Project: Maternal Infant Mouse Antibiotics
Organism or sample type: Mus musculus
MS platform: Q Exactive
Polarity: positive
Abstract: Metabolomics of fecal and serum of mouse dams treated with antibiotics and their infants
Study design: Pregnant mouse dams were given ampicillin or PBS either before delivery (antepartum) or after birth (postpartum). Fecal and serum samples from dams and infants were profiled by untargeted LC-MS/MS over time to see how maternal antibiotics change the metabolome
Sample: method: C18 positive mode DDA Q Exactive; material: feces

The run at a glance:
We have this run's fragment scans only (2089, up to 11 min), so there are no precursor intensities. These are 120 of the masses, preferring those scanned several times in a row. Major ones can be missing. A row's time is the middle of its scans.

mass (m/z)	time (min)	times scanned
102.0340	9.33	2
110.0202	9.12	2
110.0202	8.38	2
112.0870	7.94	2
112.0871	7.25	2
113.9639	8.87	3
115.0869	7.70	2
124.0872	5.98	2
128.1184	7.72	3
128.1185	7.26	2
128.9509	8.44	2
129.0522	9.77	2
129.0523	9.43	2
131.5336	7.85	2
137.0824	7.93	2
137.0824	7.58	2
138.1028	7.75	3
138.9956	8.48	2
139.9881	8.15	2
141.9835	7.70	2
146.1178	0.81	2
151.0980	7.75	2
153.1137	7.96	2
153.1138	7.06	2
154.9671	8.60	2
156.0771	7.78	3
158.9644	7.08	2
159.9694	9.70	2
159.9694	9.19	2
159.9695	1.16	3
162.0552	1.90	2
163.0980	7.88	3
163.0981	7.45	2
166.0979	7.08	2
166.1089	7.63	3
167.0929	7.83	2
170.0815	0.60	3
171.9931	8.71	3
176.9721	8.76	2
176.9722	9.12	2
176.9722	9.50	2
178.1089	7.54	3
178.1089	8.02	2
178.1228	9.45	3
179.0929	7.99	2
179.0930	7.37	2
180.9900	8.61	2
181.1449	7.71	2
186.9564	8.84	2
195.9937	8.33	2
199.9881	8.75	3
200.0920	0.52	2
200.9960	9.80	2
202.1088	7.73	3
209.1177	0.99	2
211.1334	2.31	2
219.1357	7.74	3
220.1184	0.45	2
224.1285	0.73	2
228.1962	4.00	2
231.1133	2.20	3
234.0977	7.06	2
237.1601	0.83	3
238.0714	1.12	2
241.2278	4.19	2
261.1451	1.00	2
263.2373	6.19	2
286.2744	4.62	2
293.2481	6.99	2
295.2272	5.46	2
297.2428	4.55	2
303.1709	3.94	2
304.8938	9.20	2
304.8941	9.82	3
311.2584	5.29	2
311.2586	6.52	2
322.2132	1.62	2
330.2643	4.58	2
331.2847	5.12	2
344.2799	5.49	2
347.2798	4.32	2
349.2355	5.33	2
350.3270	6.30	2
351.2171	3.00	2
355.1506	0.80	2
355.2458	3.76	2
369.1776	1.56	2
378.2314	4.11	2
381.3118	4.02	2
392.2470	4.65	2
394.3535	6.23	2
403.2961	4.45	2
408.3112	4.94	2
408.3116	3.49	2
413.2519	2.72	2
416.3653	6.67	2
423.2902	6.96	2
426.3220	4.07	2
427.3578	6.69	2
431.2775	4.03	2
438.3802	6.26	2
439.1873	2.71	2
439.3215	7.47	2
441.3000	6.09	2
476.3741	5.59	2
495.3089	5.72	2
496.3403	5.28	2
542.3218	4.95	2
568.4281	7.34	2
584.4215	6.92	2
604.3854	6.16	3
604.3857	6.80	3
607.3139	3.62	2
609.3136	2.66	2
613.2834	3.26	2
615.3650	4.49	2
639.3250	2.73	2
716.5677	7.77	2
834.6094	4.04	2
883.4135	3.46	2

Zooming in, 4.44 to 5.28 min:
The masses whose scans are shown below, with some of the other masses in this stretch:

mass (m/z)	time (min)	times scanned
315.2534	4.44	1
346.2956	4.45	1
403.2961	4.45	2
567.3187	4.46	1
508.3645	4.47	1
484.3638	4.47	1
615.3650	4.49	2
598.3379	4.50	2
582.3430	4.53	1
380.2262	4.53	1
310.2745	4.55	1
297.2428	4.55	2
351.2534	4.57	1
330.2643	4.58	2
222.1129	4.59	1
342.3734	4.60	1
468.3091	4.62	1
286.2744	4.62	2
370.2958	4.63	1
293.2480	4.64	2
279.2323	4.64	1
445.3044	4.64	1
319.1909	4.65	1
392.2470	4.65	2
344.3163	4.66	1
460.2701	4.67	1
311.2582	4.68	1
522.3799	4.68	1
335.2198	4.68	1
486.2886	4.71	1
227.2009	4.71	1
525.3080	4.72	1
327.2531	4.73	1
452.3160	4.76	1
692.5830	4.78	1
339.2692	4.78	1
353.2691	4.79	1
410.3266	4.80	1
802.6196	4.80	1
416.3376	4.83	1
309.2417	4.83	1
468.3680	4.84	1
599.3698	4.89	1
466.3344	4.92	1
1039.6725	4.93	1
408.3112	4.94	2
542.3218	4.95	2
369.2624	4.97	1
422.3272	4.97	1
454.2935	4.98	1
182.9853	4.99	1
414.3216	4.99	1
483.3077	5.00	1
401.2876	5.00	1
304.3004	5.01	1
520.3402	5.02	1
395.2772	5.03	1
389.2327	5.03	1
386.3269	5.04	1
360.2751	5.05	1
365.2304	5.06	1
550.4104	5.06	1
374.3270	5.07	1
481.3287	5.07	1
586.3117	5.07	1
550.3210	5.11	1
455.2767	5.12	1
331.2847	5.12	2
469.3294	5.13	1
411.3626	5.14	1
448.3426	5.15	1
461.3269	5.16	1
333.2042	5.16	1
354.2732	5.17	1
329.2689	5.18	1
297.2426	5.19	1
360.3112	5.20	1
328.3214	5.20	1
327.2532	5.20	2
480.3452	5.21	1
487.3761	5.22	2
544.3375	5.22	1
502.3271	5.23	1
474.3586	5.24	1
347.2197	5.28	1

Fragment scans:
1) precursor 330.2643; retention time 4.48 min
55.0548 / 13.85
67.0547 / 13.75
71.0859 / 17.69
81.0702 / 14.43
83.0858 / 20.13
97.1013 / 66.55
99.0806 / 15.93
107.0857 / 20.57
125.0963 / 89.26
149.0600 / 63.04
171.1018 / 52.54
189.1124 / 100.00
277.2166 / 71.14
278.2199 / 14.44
Ion formula C18H36NO4+; adduct and structure open. Confidence 1.00.
Fragment ions: 55.0548: C4H7+ | 67.0547: C5H7+ | 71.0859: C5H11+ | 81.0702: C6H9+ | 83.0858: C6H11+ | 97.1013: C7H13+ | 99.0806: C6H11O+ | 107.0857: C8H11+ | 125.0963: C8H13O+ | 149.0600: C9H9O2+ | 171.1018: C9H15O3+ | 189.1124: C9H17O4+ | 277.2166: C18H29O2+ loss of 2 H2O + NH3

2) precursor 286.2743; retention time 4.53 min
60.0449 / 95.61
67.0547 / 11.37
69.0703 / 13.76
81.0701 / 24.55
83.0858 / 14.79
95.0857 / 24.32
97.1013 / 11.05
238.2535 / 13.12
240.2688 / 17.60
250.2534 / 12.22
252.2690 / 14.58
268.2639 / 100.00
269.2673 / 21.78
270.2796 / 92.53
C17H36NO2+; most likely C17H35NO2 as [M+H]+. No structure assigned. Confidence 0.79.
Fragment ions: 60.0449: C2H6NO+ | 67.0547: C5H7+ | 69.0703: C5H9+ | 81.0701: C6H9+ | 83.0858: C6H11+ | 95.0857: C7H11+ | 97.1013: C7H13+ | 238.2535: C16H32N+ loss of CH4O2 | 240.2688: C16H34N+ loss of CH2O2 | 250.2534: C17H32N+ loss of 2 H2O | 268.2639: C17H34NO+ loss of H2O

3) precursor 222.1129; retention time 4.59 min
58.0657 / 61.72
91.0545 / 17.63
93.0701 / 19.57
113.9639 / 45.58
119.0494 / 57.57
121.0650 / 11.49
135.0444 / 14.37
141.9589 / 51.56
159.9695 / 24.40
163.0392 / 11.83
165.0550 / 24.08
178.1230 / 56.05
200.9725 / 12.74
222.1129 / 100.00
Ion formula C12H16NO3+; adduct and structure open. Confidence 1.00.
Fragment ions: 58.0657: C3H8N+ | 91.0545: C7H7+ | 93.0701: C7H9+ | 119.0494: C8H7O+ | 121.0650: C8H9O+ | 135.0444: C8H7O2+ loss of C4H9NO | 163.0392: C9H7O3+ loss of C3H9N | 165.0550: C9H9O3+ loss of C3H7N | 178.1230: C11H16NO+ loss of CO2 | 222.1129: C12H16NO3+ (precursor)

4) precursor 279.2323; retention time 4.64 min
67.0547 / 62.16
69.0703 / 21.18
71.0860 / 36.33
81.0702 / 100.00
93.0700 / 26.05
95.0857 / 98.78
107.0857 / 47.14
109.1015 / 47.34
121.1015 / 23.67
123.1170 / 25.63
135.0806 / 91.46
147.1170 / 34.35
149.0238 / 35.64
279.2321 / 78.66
Ion formula C18H31O2+; adduct and structure open. Confidence 1.00. Class: Fatty Acyls.
Fragment ions: 67.0547: C5H7+ | 69.0703: C5H9+ | 71.0860: C5H11+ | 81.0702: C6H9+ | 93.0700: C7H9+ | 95.0857: C7H11+ | 107.0857: C8H11+ | 109.1015: C8H13+ | 123.1170: C9H15+ | 135.0806: C9H11O+ | 147.1170: C11H15+ | 279.2321: C18H31O2+ (precursor)

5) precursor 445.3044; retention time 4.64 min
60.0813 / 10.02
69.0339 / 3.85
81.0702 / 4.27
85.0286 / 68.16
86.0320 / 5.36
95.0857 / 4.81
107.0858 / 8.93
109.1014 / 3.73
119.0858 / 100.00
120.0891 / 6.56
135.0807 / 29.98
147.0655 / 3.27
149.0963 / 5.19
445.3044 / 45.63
Ion formula C24H42N2NaO4+; adduct and structure open. Another ion of the same compound would help confirm this. Confidence 0.90.
Fragment ions: 60.0813: C3H10N+ | 81.0702: C6H9+ | 85.0286: C4H5O2+ | 95.0857: C7H11+ | 107.0858: C8H11+ | 119.0858: C9H11+ | 135.0807: C9H11O+ | 149.0963: C10H13O+ | 445.3044: C24H42N2NaO4+ (precursor)

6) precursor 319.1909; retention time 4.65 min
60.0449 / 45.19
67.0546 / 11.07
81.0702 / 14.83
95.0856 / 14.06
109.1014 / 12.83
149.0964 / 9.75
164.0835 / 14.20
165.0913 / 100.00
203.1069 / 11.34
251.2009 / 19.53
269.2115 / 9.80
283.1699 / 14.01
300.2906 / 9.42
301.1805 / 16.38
C19H27O4+; most likely C19H26O4 as [M+H]+. No structure assigned. Confidence 0.70.
Fragment ions: 67.0546: C5H7+ | 81.0702: C6H9+ | 95.0856: C7H11+ | 109.1014: C8H13+ | 149.0964: C10H13O+ | 164.0835: C10H12O2+• | 165.0913: C10H13O2+ | 203.1069: C13H15O2+ | 283.1699: C19H23O2+ loss of 2 H2O | 301.1805: C19H25O3+ loss of H2O

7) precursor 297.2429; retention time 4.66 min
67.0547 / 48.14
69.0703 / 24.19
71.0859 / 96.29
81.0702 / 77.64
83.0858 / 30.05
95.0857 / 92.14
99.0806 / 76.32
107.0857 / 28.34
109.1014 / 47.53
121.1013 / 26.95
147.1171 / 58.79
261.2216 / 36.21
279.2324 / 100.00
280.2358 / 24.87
Ion formula C18H33O3+; adduct and structure open. Confidence 1.00.
Fragment ions: 67.0547: C5H7+ | 69.0703: C5H9+ | 71.0859: C5H11+ | 81.0702: C6H9+ | 83.0858: C6H11+ | 95.0857: C7H11+ | 99.0806: C6H11O+ | 107.0857: C8H11+ | 109.1014: C8H13+ | 147.1171: C11H15+ | 261.2216: C18H29O+ loss of 2 H2O | 279.2324: C18H31O2+ loss of H2O

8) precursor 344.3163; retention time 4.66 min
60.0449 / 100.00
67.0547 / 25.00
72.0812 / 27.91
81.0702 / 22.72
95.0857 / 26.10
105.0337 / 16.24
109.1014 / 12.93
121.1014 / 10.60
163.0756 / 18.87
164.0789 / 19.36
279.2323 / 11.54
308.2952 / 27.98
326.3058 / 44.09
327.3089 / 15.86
C20H42NO3+; most likely C20H41NO3 as [M+H]+. No structure assigned. Confidence 0.98.
Ranked candidates for C20H41NO3 [M+H]+: 4-(hydroxymethyl)-2-methyl-6-tetradecyl-1,3-oxazinan-5-ol, CCCCCCCCCCCCCCC1OC(C)NC(CO)C1O, p=5% | something else, p=95%
Fragment ions: 60.0449: C2H6NO+ | 67.0547: C5H7+ | 72.0812: C4H10N+ | 81.0702: C6H9+ | 95.0857: C7H11+ | 109.1014: C8H13+ | 308.2952: C20H38NO+ loss of 2 H2O | 326.3058: C20H40NO2+ loss of H2O

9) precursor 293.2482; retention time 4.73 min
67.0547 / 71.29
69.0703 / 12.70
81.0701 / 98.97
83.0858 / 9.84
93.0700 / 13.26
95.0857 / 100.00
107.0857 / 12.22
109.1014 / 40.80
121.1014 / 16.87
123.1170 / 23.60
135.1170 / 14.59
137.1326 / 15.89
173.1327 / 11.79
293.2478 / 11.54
Ion formula C19H33O2+; adduct and structure open. Confidence 1.00.
Fragment ions: 67.0547: C5H7+ | 69.0703: C5H9+ | 81.0701: C6H9+ | 83.0858: C6H11+ | 93.0700: C7H9+ | 95.0857: C7H11+ | 107.0857: C8H11+ | 109.1014: C8H13+ | 123.1170: C9H15+ | 135.1170: C10H15+ | 137.1326: C10H17+ | 293.2478: C19H33O2+ (precursor)

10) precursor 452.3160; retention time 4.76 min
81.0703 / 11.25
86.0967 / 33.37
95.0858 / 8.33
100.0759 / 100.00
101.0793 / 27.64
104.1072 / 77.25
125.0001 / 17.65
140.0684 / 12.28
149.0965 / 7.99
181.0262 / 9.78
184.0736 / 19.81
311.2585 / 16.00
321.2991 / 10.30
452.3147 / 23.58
Tentatively the lipid LPC O-14:1 (C22H46NO6P, [M+H]+). Confidence 0.61.
Fragment ions: 81.0703: C6H9+ | 86.0967: C5H12N+ | 95.0858: C7H11+ | 100.0759: C5H10NO+ | 104.1072: C5H14NO+ | 125.0001: C2H6O4P+ | 149.0965: C10H13O+ | 181.0262: C5H10O5P+ | 184.0736: C5H15NO4P+ | 311.2585: C19H35O3+ | 452.3147: C22H47NO6P+ (precursor)

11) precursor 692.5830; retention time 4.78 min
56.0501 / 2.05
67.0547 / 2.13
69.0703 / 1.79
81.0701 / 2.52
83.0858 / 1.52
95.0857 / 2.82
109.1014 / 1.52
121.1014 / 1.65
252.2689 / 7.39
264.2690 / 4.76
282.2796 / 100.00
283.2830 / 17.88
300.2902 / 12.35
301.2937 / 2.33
Ion formula probably C42H78NO6+. A better scan would help confirm this. Confidence 0.77.
Fragment ions: 252.2689: C17H34N+ | 264.2690: C18H34N+ | 282.2796: C18H36NO+ | 300.2902: C18H38NO2+

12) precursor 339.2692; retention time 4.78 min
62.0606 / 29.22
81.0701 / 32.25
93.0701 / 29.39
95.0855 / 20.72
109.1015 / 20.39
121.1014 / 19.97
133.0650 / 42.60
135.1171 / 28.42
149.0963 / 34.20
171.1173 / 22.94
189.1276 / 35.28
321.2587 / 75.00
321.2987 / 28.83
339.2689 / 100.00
Ion formula probably C24H35O+. Confidence 0.57.
Fragment ions: 81.0701: C6H9+ | 93.0701: C7H9+ | 95.0855: C7H11+ | 109.1015: C8H13+ | 133.0650: C9H9O+ | 135.1171: C10H15+ | 149.0963: C10H13O+ | 171.1173: C13H15+ | 189.1276: C13H17O+ | 321.2587: C24H33+ loss of H2O | 339.2689: C24H35O+ (precursor)

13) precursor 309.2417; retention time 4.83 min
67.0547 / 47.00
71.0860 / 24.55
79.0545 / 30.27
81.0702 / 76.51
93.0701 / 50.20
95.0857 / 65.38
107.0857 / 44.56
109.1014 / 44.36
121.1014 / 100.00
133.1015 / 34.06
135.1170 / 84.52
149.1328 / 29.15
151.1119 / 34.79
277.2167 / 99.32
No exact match. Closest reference: FA 18:1;O methyl ester ([M+H-H2O]+ 295.2632), shifted by +13.9793 (+O -H2). Ion formula C19H33O3+. Suggests CH2 oxidized to a carbonyl. Treat the relationship as a lead only.
Fragment ions: 67.0547: C5H7+ | 71.0860: C5H11+ | 79.0545: C6H7+ | 81.0702: C6H9+ | 93.0701: C7H9+ | 95.0857: C7H11+ | 107.0857: C8H11+ | 109.1014: C8H13+ | 133.1015: C10H13+ | 135.1170: C10H15+ | 149.1328: C11H17+ | 151.1119: C10H15O+ | 277.2167: C18H29O2+ loss of CH4O

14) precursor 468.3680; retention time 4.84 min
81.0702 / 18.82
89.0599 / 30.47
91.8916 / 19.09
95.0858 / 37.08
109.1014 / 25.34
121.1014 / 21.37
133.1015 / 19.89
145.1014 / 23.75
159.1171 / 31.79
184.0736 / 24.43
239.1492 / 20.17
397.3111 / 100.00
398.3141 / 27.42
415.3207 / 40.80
Ion formula C27H50NO5+; adduct and structure open. Confidence 1.00.
Fragment ions: 81.0702: C6H9+ | 95.0858: C7H11+ | 109.1014: C8H13+ | 133.1015: C10H13+ | 145.1014: C11H13+ | 159.1171: C12H15+ | 397.3111: C27H41O2+ | 415.3207: C27H43O3+ loss of 2 H2O + NH3

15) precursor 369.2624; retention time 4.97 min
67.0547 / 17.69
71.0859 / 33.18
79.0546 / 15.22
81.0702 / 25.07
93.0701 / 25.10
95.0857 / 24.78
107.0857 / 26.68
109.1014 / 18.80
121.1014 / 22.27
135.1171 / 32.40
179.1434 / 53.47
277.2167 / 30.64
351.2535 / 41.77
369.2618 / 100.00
Small ions: 135.1171 C10H15+, 109.1014 C8H13+, 107.0857 C8H11+, 95.0857 C7H11+, 93.0701 C7H9+, 81.0702 C6H9+, 79.0546 C6H7+, 71.0859 C5H11+, 67.0547 C5H7+. No confident formula. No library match.

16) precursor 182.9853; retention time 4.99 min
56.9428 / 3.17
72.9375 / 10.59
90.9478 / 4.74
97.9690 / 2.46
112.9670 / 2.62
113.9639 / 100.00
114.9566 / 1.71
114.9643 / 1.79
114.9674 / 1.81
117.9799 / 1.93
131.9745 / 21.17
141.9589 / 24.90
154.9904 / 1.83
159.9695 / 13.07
Reads as inorganic or metal-containing ion. Confidence 0.80.

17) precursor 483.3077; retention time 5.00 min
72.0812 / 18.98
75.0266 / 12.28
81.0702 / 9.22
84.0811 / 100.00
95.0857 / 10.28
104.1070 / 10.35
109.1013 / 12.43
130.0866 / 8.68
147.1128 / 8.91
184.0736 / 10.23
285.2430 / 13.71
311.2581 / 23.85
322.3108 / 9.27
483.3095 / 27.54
Small ions: 147.1128 C6H15N2O2+, 130.0866 C6H12NO2+, 109.1013 C8H13+, 104.1070 C5H14NO+, 95.0857 C7H11+, 84.0811 C5H10N+, 81.0702 C6H9+, 72.0812 C4H10N+. Often a marker: 84.0811 (lysine or pipecolate immonium); isomers are possible. Candidate ion formulas, none certain: C25H43N2O7+ 0.25. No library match.

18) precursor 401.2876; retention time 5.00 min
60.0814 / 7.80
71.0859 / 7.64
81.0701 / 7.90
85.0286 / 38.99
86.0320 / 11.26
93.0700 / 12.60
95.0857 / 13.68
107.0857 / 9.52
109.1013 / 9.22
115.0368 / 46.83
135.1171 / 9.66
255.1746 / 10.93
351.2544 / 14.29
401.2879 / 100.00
Ion formula probably C20H42NaO6+. A better scan would help confirm this. Confidence 0.72.
Fragment ions: 71.0859: C5H11+ | 81.0701: C6H9+ | 85.0286: C4H5O2+ | 93.0700: C7H9+ | 95.0857: C7H11+ | 107.0857: C8H11+ | 109.1013: C8H13+ | 115.0368: C3H8NaO3+ | 135.1171: C10H15+ | 401.2879: C20H42NaO6+ (precursor)

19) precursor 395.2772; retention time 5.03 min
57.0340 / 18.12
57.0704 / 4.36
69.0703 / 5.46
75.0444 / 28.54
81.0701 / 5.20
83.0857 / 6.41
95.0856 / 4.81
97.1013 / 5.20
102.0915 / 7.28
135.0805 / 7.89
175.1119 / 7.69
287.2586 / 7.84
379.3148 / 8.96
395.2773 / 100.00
Ion formula probably C21H40NaO5+. Another ion of the same compound would help confirm this. Confidence 0.62.
Fragment ions: 57.0340: C3H5O+ | 57.0704: C4H9+ | 69.0703: C5H9+ | 75.0444: C3H7O2+ | 81.0701: C6H9+ | 83.0857: C6H11+ | 95.0856: C7H11+ | 97.1013: C7H13+ | 135.0805: C9H11O+ | 175.1119: C12H15O+ | 287.2586: C17H35O3+ | 395.2773: C21H40NaO5+ (precursor)

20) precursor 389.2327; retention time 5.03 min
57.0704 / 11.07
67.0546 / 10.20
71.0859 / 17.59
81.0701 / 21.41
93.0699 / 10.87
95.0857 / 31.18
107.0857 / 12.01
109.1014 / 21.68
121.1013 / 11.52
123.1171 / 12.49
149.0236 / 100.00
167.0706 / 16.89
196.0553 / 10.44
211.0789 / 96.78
Ion formula probably C23H33O5+. A better scan would help confirm this. Confidence 0.90.
Fragment ions: 57.0704: C4H9+ | 67.0546: C5H7+ | 71.0859: C5H11+ | 81.0701: C6H9+ | 93.0699: C7H9+ | 95.0857: C7H11+ | 107.0857: C8H11+ | 109.1014: C8H13+ | 123.1171: C9H15+ | 149.0236: C8H5O3+ | 167.0706: C9H11O3+

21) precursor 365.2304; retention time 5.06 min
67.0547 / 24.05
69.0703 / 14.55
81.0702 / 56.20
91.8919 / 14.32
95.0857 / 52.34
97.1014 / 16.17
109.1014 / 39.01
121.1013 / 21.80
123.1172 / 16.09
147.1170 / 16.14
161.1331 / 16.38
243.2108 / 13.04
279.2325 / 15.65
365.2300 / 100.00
Ion formula probably C19H34NaO5+. A better scan would help confirm this. Confidence 0.74.
Fragment ions: 67.0547: C5H7+ | 69.0703: C5H9+ | 81.0702: C6H9+ | 95.0857: C7H11+ | 97.1014: C7H13+ | 109.1014: C8H13+ | 123.1172: C9H15+ | 147.1170: C11H15+ | 161.1331: C12H17+ | 243.2108: C18H27+ | 279.2325: C18H31O2+ loss of CH3NaO3 | 365.2300: C19H34NaO5+ (precursor)

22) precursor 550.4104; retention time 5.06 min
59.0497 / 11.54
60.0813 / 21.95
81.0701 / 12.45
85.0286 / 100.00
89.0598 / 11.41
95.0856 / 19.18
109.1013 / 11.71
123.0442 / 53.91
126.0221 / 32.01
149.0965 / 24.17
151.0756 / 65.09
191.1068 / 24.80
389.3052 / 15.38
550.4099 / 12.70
C32H56NO6+; most likely C32H55NO6 as [M+H]+. No structure assigned. A better scan would help confirm this. Confidence 0.91.
Ranked candidates for C32H55NO6 [M+H]+: C[N+](C)(C)CC(CC(=O)[O-])OC(=O)CCCCCCCCCCCCCCCCCCc1cc(O)cc(O)c1 (in silico), p=20% | something else, p=80%
Fragment ions: 59.0497: C3H7O+ | 60.0813: C3H10N+ | 81.0701: C6H9+ | 85.0286: C4H5O2+ | 95.0856: C7H11+ | 109.1013: C8H13+ | 123.0442: C7H7O2+ | 149.0965: C10H13O+ | 151.0756: C9H11O2+ | 191.1068: C12H15O2+ | 389.3052: C25H41O3+ | 550.4099: C32H56NO6+ (precursor)

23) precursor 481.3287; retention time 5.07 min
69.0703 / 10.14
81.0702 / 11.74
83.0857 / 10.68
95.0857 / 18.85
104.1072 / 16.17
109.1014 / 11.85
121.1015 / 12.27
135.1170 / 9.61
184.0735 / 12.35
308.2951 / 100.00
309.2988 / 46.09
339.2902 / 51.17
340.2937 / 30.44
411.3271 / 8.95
Small ions: 135.1170 C10H15+, 109.1014 C8H13+, 104.1072 C5H14NO+, 95.0857 C7H11+, 83.0857 C6H11+, 81.0702 C6H9+, 69.0703 C5H9+. Often a marker: 104.1072 (choline); isomers are possible. No confident formula. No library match.

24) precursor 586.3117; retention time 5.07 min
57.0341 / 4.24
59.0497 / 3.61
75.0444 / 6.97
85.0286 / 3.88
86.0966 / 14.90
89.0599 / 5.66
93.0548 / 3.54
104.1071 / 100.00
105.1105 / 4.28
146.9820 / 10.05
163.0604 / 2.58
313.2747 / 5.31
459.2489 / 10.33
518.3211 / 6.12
Small ions: 104.1071 C5H14NO+, 89.0599 C4H9O2+, 86.0966 C5H12N+, 75.0444 C3H7O2+. Often a marker: 104.1071 (choline); isomers are possible. No confident formula. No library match.

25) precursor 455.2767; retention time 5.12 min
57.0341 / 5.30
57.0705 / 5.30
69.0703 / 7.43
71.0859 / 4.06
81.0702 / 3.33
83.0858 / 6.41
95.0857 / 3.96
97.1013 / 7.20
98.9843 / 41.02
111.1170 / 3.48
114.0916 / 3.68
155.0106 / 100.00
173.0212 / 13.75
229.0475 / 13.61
Tentatively the lipid LPG O-15:1 (C21H43O8P, [M+H]+). Confidence 0.50.
Fragment ions: 57.0341: C3H5O+ | 57.0705: C4H9+ | 69.0703: C5H9+ | 71.0859: C5H11+ | 83.0858: C6H11+ | 97.1013: C7H13+ | 98.9843: H4O4P+ | 155.0106: C3H8O5P+ | 173.0212: C3H10O6P+ | 229.0475: C6H14O7P+

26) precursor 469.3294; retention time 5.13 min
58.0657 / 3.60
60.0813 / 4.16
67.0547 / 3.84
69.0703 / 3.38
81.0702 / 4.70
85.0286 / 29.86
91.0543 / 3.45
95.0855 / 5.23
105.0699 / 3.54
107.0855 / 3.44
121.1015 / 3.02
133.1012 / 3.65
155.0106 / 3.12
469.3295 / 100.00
Small ions: 133.1012 C10H13+, 107.0855 C8H11+, 105.0699 C8H9+, 95.0855 C7H11+, 91.0543 C7H7+, 85.0286 C4H5O2+, 81.0702 C6H9+, 69.0703 C5H9+, 67.0547 C5H7+, 60.0813 C3H10N+, 58.0657 C3H8N+. Often a marker: 85.0286 (the acylcarnitine marker); isomers are possible. No confident formula. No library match.

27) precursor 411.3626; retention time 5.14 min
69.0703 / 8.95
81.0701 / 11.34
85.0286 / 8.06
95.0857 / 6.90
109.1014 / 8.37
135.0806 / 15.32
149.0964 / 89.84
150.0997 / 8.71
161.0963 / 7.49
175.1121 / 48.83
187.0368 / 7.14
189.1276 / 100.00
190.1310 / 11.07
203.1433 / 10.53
Tentatively CC(C)=CCCC(C)CCCC(C)=CCCC1(C)CCc2cc(C)c(C)c(C)c2O1 or a related isomer (C29H46O, [M+H]+). Confidence 0.51.
Ranked candidates: CC(C)=CCCC(C)CCCC(C)=CCCC1(C)CCc2cc(C)c(C)c(C)c2O1 as [M+H]+, p=9% | CC(C)=CCCC(C)CCCC(C)CCCC1(C)CCc2c(C)c(O)c(C)c(C)c2O1 as [M+H-H2O]+, p=6% | CC(C)=CCCC(C)CCCC(C)=CCCC1(C)CCc2c(C)cc(C)c(C)c2O1 as [M+H]+ (in silico), p=3% | something else, p=82%
Fragment ions: 69.0703: C5H9+ | 81.0701: C6H9+ | 95.0857: C7H11+ | 109.1014: C8H13+ | 135.0806: C9H11O+ | 149.0964: C10H13O+ | 161.0963: C11H13O+ | 175.1121: C12H15O+ | 189.1276: C13H17O+ | 203.1433: C14H19O+

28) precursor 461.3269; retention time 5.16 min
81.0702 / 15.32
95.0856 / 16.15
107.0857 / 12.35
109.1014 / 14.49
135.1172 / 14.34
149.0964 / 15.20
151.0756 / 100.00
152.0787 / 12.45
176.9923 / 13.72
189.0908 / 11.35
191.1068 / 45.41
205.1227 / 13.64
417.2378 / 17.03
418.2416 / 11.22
C28H45O5+; most likely C28H44O5 as [M+H]+. No structure assigned. Confidence 0.81. Class: Prenol lipids.
Fragment ions: 81.0702: C6H9+ | 95.0856: C7H11+ | 107.0857: C8H11+ | 109.1014: C8H13+ | 135.1172: C10H15+ | 149.0964: C10H13O+ | 151.0756: C9H11O2+ | 189.0908: C12H13O2+ | 191.1068: C12H15O2+ | 205.1227: C13H17O2+

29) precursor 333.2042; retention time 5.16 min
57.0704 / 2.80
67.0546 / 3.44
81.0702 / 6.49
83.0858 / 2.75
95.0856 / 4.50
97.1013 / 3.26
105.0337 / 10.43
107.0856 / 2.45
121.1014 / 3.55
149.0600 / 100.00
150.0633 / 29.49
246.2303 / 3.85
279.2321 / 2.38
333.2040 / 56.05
Ion formula probably C18H30NaO4+. The call may need more than this one scan. Confidence 0.62.
Fragment ions: 81.0702: C6H9+ | 95.0856: C7H11+ | 105.0337: C7H5O+ | 149.0600: C9H9O2+ | 333.2040: C18H30NaO4+ (precursor)

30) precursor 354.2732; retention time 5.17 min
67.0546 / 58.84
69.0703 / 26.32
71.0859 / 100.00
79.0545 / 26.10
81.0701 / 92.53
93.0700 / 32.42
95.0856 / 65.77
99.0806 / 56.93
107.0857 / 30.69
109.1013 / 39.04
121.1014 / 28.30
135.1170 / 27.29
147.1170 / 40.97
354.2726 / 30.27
Ion formula probably C21H37O4+. The selected precursor is its M+1 isotope peak. Confidence 0.87.

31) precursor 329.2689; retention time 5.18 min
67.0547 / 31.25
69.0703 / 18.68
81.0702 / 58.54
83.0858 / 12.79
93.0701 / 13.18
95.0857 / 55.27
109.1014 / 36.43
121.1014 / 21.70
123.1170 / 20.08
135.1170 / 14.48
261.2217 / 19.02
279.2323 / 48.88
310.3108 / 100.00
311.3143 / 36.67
C19H37O4+; most likely C19H36O4 as [M+H]+. No structure assigned. Confidence 0.83.
Fragment ions: 67.0547: C5H7+ | 69.0703: C5H9+ | 81.0702: C6H9+ | 83.0858: C6H11+ | 93.0701: C7H9+ | 95.0857: C7H11+ | 109.1014: C8H13+ | 123.1170: C9H15+ | 135.1170: C10H15+ | 261.2217: C18H29O+ | 279.2323: C18H31O2+

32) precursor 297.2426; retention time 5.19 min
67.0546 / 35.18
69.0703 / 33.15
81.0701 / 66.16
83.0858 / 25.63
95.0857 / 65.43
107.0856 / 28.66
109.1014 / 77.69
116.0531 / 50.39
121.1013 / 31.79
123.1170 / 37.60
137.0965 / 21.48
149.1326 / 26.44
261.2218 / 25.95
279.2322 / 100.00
Tentatively the lipid FA 18:2;O (C18H32O3, [M+H]+). Confidence 0.53.
Fragment ions: 67.0546: C5H7+ | 69.0703: C5H9+ | 81.0701: C6H9+ | 83.0858: C6H11+ | 95.0857: C7H11+ | 107.0856: C8H11+ | 109.1014: C8H13+ | 123.1170: C9H15+ | 137.0965: C9H13O+ | 149.1326: C11H17+ | 261.2218: C18H29O+ loss of 2 H2O | 279.2322: C18H31O2+ loss of H2O

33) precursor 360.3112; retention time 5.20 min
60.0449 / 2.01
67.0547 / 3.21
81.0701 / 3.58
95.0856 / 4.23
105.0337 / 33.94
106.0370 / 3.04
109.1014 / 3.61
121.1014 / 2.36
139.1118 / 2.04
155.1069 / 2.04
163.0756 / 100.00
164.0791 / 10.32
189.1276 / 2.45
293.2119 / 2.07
Ion formula C20H42NO4+; adduct and structure open. Another ion of the same compound would help confirm this.

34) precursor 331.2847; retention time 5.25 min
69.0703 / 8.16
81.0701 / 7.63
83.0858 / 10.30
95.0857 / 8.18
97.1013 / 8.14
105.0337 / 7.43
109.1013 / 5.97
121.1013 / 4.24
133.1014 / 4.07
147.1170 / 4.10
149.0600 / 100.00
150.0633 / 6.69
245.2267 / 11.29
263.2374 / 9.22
C19H39O4+; most likely C19H38O4 as [M+H]+. No structure assigned.

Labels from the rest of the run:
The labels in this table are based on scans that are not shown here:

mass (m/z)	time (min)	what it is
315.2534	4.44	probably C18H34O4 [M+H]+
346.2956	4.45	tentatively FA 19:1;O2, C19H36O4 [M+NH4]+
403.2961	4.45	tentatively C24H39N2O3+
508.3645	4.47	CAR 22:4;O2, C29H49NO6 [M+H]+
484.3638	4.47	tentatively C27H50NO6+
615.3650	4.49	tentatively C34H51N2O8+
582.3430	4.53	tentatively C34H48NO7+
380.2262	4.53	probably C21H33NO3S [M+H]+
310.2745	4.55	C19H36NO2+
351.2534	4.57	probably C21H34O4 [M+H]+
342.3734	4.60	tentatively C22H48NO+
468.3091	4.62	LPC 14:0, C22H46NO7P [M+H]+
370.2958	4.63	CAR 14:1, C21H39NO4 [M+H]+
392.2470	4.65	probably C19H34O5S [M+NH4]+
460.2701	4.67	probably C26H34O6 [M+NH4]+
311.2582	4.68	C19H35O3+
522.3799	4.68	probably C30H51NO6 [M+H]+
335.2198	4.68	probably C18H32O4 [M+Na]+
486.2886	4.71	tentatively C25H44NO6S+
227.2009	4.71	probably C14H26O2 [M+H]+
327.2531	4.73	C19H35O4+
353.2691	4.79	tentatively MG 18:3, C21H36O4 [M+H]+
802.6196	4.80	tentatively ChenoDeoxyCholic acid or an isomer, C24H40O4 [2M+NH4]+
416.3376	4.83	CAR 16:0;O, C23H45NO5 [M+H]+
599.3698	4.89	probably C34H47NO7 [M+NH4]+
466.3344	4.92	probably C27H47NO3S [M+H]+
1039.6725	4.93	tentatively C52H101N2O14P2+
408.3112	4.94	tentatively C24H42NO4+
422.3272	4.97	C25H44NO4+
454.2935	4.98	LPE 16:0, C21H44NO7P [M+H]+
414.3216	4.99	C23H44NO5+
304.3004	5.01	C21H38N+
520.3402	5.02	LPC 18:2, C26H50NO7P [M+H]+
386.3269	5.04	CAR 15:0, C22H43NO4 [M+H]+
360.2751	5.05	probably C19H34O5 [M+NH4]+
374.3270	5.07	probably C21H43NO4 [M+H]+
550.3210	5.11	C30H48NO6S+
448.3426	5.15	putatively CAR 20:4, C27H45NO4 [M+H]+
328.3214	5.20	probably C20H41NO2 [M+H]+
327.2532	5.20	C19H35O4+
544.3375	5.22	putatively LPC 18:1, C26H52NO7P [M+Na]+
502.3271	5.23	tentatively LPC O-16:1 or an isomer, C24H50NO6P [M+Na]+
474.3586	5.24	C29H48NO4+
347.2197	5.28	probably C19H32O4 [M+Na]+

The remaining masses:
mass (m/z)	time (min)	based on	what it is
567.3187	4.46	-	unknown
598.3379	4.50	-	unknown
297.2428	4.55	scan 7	C18H33O3+
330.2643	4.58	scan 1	C18H36NO4+
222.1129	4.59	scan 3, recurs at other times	C12H16NO3+ (perhaps background, or a peak's tail)
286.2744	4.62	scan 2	probably C17H35NO2 [M+H]+
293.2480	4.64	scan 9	C19H33O2+
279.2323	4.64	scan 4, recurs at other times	C18H31O2+ (perhaps background, or a peak's tail)
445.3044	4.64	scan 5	probably C24H42N2NaO4+
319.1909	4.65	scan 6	probably C19H26O4 [M+H]+
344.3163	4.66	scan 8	probably C20H41NO3 [M+H]+
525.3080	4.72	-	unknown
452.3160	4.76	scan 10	tentatively LPC O-14:1, C22H46NO6P [M+H]+
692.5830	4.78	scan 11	tentatively C42H78NO6+
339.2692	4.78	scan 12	tentatively C24H35O+
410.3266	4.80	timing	probably [M+NH4]+ of the molecule that gives 802.6196 (tentatively ChenoDeoxyCholic acid or an isomer)
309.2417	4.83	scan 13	C19H33O3+
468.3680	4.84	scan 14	C27H50NO5+
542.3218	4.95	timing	probably [M+Na]+ of the molecule that gives 520.3402 (LPC 18:2)
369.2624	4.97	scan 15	unknown
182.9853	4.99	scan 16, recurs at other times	probably an inorganic or metal-containing ion (perhaps background, or a peak's tail)
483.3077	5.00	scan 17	unknown
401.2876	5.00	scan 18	tentatively C20H42NaO6+
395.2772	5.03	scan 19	tentatively C21H40NaO5+
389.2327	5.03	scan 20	tentatively C23H33O5+
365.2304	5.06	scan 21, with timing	probably [M+Na]+ of the molecule that gives 360.2751 (C19H34O5)
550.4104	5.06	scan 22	probably C32H55NO6 [M+H]+
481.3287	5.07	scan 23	unknown
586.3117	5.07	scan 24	unknown
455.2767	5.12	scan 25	tentatively LPG O-15:1, C21H43O8P [M+H]+
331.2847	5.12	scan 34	probably C19H38O4 [M+H]+
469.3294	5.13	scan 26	unknown
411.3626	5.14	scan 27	tentatively CC(C)=CCCC(C)CCCC(C)=CCCC1(C)CCc2cc(C)c(C)c(C)c2O1 or an isomer, C29H46O [M+H]+
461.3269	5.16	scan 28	probably C28H44O5 [M+H]+
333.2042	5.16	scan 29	tentatively C18H30NaO4+
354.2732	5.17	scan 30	perhaps an isotope peak of C21H37O4+
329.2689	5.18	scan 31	probably C19H36O4 [M+H]+
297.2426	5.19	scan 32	tentatively FA 18:2;O, C18H32O3 [M+H]+
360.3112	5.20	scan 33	probably C20H42NO4+
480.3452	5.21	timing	probably [M+H]+ of the molecule that gives 502.3271 (tentatively LPC O-16:1 or an isomer)
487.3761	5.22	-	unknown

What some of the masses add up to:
- At 4.80 min, 2 masses probably come from one molecule, tentatively ChenoDeoxyCholic acid or an isomer (C24H40O4): 802.6196 [2M+NH4]+ and 410.3266 [M+NH4]+.
- At 5.02 min, 2 masses probably come from one molecule, LPC 18:2 (C26H50NO7P): 520.3402 [M+H]+ and 542.3218 [M+Na]+.
- At 5.05 min, 2 masses probably come from one molecule, C19H34O5: 360.2751 [M+NH4]+ and 365.2304 [M+Na]+.
- At 5.23 min, 2 masses probably come from one molecule, tentatively LPC O-16:1 or an isomer (C24H50NO6P): 502.3271 [M+Na]+ and 480.3452 [M+H]+.